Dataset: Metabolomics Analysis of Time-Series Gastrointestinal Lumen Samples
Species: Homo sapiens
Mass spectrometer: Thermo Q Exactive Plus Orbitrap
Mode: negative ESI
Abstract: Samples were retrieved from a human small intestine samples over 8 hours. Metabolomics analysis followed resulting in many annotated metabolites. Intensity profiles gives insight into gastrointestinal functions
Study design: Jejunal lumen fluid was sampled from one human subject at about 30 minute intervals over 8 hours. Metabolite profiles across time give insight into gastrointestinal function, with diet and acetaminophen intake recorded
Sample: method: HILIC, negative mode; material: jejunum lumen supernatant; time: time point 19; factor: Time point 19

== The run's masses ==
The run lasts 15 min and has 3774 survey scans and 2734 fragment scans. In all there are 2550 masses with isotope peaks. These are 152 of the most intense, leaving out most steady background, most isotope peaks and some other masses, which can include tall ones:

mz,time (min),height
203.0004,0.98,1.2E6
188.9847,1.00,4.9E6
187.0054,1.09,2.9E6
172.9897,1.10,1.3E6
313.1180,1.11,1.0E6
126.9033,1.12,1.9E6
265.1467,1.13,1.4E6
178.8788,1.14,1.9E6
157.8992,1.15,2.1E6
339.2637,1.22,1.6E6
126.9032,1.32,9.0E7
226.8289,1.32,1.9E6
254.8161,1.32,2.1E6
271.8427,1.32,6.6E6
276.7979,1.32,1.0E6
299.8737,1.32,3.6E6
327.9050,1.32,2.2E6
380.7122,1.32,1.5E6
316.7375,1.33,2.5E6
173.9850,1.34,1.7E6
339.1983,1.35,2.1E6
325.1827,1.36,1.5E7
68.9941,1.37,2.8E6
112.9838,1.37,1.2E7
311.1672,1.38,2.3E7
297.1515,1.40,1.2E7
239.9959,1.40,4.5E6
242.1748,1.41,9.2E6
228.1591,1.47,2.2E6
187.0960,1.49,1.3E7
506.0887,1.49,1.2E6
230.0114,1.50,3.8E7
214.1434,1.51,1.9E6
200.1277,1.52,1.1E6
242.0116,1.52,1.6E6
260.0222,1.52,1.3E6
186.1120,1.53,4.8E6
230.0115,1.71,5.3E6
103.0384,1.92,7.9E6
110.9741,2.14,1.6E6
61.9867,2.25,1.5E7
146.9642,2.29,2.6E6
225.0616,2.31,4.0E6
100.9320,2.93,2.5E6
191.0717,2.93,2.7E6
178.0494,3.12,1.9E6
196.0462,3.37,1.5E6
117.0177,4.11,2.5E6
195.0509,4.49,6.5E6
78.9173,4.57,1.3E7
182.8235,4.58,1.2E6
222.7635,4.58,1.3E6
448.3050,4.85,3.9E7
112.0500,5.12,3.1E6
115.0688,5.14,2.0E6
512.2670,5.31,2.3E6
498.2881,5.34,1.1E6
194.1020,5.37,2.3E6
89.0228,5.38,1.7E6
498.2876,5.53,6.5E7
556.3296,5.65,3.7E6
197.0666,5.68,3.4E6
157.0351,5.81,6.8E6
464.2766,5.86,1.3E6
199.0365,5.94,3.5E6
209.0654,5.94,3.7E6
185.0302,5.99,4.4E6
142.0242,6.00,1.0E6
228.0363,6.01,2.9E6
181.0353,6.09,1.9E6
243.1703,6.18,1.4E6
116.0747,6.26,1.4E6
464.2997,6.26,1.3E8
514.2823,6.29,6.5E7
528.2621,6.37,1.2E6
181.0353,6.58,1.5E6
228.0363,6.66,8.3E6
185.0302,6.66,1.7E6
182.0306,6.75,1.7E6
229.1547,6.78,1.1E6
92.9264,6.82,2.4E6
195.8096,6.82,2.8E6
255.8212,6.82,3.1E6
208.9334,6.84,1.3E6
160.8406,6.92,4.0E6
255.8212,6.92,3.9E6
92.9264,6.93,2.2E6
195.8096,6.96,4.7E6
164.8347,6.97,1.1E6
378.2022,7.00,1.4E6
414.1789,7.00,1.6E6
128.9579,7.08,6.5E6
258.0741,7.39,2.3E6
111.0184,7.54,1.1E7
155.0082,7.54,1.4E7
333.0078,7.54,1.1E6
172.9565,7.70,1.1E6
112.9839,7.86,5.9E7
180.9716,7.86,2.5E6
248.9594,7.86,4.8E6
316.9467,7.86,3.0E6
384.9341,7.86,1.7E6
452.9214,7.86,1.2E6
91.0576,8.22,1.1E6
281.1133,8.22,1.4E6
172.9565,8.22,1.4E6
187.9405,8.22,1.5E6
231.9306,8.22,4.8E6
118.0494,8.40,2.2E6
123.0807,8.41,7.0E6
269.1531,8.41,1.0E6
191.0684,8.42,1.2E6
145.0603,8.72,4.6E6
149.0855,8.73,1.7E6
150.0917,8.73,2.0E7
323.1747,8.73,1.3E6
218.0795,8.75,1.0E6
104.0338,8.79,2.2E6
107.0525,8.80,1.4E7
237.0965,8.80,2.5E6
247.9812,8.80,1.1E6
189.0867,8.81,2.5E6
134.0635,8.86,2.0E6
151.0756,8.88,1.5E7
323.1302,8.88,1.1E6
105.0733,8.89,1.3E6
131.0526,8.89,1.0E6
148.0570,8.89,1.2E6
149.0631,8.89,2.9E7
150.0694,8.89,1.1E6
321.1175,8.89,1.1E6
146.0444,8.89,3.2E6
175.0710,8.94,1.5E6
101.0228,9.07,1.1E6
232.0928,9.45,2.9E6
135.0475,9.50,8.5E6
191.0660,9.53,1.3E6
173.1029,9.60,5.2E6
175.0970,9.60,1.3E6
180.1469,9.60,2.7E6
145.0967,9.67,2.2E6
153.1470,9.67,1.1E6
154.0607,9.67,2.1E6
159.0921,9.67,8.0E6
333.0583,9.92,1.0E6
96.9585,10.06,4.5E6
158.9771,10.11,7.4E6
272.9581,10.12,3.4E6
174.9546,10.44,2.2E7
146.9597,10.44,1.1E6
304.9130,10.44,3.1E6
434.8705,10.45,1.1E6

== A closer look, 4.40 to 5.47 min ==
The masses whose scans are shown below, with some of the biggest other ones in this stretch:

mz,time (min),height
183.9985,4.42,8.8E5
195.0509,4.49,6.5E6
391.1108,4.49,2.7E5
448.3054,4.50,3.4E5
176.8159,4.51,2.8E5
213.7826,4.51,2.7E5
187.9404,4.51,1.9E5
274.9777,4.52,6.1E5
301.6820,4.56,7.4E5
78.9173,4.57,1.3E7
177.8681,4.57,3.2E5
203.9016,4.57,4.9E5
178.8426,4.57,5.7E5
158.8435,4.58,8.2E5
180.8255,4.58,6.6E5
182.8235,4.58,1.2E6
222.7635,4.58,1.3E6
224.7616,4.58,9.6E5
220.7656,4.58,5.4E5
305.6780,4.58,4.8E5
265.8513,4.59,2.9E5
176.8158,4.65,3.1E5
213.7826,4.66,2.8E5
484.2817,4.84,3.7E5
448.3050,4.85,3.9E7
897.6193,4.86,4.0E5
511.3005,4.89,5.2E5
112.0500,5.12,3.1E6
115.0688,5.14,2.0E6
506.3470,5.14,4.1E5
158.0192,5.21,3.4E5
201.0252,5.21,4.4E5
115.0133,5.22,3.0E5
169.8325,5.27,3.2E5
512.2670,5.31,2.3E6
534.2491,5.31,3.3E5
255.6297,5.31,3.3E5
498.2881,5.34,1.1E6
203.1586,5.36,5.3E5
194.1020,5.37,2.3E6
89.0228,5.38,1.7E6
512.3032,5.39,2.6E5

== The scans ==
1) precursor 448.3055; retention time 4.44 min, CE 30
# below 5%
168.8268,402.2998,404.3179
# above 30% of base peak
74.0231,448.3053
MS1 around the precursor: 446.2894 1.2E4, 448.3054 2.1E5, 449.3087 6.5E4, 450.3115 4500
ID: Ion formula C26H42NO5-; adduct and structure open. Likely class: Steroids and steroid derivatives.
Peaks: 74.0231 C2H4NO2- | 402.2998 C25H40NO3- (loss of CH2O2) | 448.3053 C26H42NO5- precursor

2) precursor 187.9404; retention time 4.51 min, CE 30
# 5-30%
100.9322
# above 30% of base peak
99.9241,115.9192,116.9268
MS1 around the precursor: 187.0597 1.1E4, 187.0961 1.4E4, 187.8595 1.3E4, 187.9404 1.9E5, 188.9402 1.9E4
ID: Reads as inorganic or metal-containing ion.

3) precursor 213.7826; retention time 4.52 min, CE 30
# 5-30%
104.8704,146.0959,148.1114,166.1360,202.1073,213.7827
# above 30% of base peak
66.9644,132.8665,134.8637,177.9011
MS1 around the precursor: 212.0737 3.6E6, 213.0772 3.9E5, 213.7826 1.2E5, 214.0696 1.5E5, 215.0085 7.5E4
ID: Reads as inorganic or metal-containing ion. The spectrum may be mixed.

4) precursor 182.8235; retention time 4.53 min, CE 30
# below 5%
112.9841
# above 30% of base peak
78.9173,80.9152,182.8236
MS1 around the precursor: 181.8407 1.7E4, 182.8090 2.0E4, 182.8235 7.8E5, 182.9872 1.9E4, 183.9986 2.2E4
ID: Reads as inorganic or metal-containing ion.

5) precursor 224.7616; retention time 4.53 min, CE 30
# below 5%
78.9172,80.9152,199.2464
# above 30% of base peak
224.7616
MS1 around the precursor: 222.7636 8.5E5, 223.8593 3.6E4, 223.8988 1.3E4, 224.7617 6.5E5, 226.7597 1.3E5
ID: Reads as inorganic or metal-containing ion. This scan alone may not settle the call.

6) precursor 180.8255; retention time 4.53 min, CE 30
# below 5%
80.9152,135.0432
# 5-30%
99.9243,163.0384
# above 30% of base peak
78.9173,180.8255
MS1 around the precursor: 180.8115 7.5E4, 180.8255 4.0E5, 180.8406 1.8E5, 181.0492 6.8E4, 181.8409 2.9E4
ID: Reads as inorganic or metal-containing ion.

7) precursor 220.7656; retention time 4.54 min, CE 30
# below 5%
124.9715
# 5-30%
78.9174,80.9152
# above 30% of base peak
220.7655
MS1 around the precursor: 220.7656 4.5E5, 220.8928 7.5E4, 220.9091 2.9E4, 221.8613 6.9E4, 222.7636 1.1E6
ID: Reads as inorganic or metal-containing ion. This scan alone may not settle the call.

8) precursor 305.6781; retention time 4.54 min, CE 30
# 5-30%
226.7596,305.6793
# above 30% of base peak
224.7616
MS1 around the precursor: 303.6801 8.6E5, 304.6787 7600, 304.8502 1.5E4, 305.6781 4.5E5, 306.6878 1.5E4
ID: Reads as inorganic or metal-containing ion.

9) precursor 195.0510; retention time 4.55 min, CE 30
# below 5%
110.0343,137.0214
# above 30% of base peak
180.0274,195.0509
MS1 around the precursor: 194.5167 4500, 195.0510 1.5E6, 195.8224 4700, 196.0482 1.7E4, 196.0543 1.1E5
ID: [M-H]- of C7H8N4O3; best candidate, uncertain: 1,7-dimethyluric acid, Cn1c(=O)[nH]c2[nH]c(=O)n(C)c2c1=O. Likely class: Imidazopyrimidines.
Peaks: 110.0343 C4H4N3O- (loss of C3H3NO2) | 195.0509 C7H7N4O3- precursor
Chance of each structure for C7H8N4O3 [M-H]-: 1,7-dimethyluric acid, Cn1c(=O)[nH]c2[nH]c(=O)n(C)c2c1=O, p=58% | 6,8-dihydroxy-3,7-dimethylpurin-2-one, Cn1c(=O)[nH]c(=O)c2c1[nH]c(=O)n2C, p=7% | 1,3-dimethyluric acid, Cn1c(=O)c2[nH]c(=O)[nH]c2n(C)c1=O, p=5% | none of these, p=30%

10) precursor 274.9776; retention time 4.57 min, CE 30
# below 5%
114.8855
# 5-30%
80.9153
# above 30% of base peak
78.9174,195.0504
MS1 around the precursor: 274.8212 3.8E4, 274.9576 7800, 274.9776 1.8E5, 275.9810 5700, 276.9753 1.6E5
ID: Ion formula probably C6H12BrO7-. This ion alone may not settle the call.
Peaks: 78.9174 Br- | 195.0504 C6H11O7- (loss of HBr)

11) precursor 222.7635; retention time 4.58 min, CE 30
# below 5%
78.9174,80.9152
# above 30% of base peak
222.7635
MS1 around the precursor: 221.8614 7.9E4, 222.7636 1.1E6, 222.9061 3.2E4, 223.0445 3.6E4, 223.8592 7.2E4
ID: Reads as inorganic or metal-containing ion.

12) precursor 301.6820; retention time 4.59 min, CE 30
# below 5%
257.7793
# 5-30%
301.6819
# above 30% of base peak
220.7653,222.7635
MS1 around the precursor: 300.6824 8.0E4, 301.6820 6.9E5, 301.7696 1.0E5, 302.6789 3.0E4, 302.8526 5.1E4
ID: Reads as inorganic or metal-containing ion.

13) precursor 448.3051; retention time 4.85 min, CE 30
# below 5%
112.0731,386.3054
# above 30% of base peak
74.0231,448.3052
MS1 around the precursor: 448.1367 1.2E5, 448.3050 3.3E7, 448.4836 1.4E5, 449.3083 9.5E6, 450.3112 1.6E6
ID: Ion formula C26H42NO5-; adduct and structure open. Likely class: Steroids and steroid derivatives.
Peaks: 74.0231 C2H4NO2- | 386.3054 C25H40NO2- (loss of CH2O3) | 448.3052 C26H42NO5- precursor

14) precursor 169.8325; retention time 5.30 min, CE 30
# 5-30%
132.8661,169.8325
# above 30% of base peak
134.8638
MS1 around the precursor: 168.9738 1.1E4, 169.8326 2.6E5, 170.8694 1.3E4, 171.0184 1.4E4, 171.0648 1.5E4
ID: Reads as inorganic or metal-containing ion. This scan alone may not settle the call.

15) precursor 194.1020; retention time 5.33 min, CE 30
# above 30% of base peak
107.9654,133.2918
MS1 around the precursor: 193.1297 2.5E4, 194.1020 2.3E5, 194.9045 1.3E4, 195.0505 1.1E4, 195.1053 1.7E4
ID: Ion formula probably C7H16NO5-. This scan alone may not settle the call. Much of the strong signal is not assigned to this ion.

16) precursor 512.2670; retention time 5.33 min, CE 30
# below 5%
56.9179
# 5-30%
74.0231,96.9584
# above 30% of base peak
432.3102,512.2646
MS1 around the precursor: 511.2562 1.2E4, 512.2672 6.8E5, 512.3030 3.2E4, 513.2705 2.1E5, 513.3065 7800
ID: [M-H]- of C26H43NO7S: Sulfoglycolithocholic acid, CC(CCC(=O)NCC(=O)O)C1CCC2C3CCC4CC(OS(=O)(=O)O)CCC4(C)C3CCC12C. Likely class: Steroids and steroid derivatives.
Peaks: 74.0231 C2H4NO2- glycinate | 96.9584 HO4S- hydrogen sulfate | 432.3102 C26H42NO4- (loss of SO3) | 512.2646 C26H42NO7S- precursor
Chance of each structure for C26H43NO7S [M-H]-: Sulfoglycolithocholic acid, CC(CCC(=O)NCC(=O)O)C1CCC2C3CCC4CC(OS(=O)(=O)O)CCC4(C)C3CCC12C, p=97% | none of these, p=3%

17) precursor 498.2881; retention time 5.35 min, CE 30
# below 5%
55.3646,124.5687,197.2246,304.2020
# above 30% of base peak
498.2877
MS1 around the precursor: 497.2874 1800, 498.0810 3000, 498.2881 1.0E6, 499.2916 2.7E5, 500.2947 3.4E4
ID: Ion formula probably C26H44NO6S-. This scan alone may not settle the call.

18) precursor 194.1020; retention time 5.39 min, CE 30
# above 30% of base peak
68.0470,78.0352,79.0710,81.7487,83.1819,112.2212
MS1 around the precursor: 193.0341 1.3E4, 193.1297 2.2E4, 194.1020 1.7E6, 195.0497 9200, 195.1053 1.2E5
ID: Ion formula probably C7H16NO5-. This scan alone may not settle the call. Much of the strong signal is not assigned to this ion.

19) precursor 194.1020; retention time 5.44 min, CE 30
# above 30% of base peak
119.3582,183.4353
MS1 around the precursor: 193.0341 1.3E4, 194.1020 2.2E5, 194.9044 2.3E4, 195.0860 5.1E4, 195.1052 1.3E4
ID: Ion formula probably C7H16NO5-. This scan alone may not settle the call. Much of the strong signal is not assigned to this ion.

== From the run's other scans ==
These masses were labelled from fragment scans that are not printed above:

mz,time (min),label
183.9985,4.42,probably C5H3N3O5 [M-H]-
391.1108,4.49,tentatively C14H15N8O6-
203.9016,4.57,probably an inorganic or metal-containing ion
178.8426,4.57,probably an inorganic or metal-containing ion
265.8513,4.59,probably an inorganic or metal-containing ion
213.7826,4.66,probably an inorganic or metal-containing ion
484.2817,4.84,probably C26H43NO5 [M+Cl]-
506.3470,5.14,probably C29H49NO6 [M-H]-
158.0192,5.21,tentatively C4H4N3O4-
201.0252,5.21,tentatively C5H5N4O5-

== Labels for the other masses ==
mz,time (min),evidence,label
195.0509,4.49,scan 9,"tentatively 1,7-dimethyluric acid, C7H8N4O3 [M-H]-"
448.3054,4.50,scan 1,C26H42NO5-
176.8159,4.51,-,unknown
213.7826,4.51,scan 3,probably an inorganic or metal-containing ion
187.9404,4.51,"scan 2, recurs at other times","probably an inorganic or metal-containing ion (perhaps background, or a peak's tail)"
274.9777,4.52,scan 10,tentatively C6H12BrO7-
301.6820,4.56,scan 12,probably an inorganic or metal-containing ion
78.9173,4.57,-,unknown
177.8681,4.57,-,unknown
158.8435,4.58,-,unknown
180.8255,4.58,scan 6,probably an inorganic or metal-containing ion
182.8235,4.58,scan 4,probably an inorganic or metal-containing ion
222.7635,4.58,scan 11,probably an inorganic or metal-containing ion
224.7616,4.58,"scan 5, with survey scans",probably an isotope peak of 222.7635
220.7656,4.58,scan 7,probably an inorganic or metal-containing ion
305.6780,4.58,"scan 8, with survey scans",probably an isotope peak of 303.6800
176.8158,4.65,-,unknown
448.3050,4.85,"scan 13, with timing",probably [M-H]- of the molecule that gives 484.2817 (C26H43NO5)
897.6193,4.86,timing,probably [2M-H]- of the molecule that gives 484.2817 (C26H43NO5)
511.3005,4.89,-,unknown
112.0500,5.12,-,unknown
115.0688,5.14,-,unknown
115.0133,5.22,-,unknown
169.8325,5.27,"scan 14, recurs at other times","probably an inorganic or metal-containing ion (perhaps background, or a peak's tail)"
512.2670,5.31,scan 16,"Sulfoglycolithocholic acid, C26H43NO7S [M-H]-"
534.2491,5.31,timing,probably [M+Na-2H]- of the molecule that gives 512.2670 (Sulfoglycolithocholic acid)
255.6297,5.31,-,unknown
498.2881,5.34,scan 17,tentatively C26H44NO6S-
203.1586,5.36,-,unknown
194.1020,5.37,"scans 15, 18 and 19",tentatively C7H16NO5- (the spectrum may be mixed)
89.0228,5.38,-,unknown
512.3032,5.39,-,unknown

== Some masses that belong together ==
- At 4.84 min, 3 masses probably come from one molecule, C26H43NO5: 484.2817 [M+Cl]-, 448.3050 [M-H]- and 897.6193 [2M-H]-.
- At 5.31 min, 2 masses probably come from one molecule, Sulfoglycolithocholic acid (C26H43NO7S): 512.2670 [M-H]- and 534.2491 [M+Na-2H]-.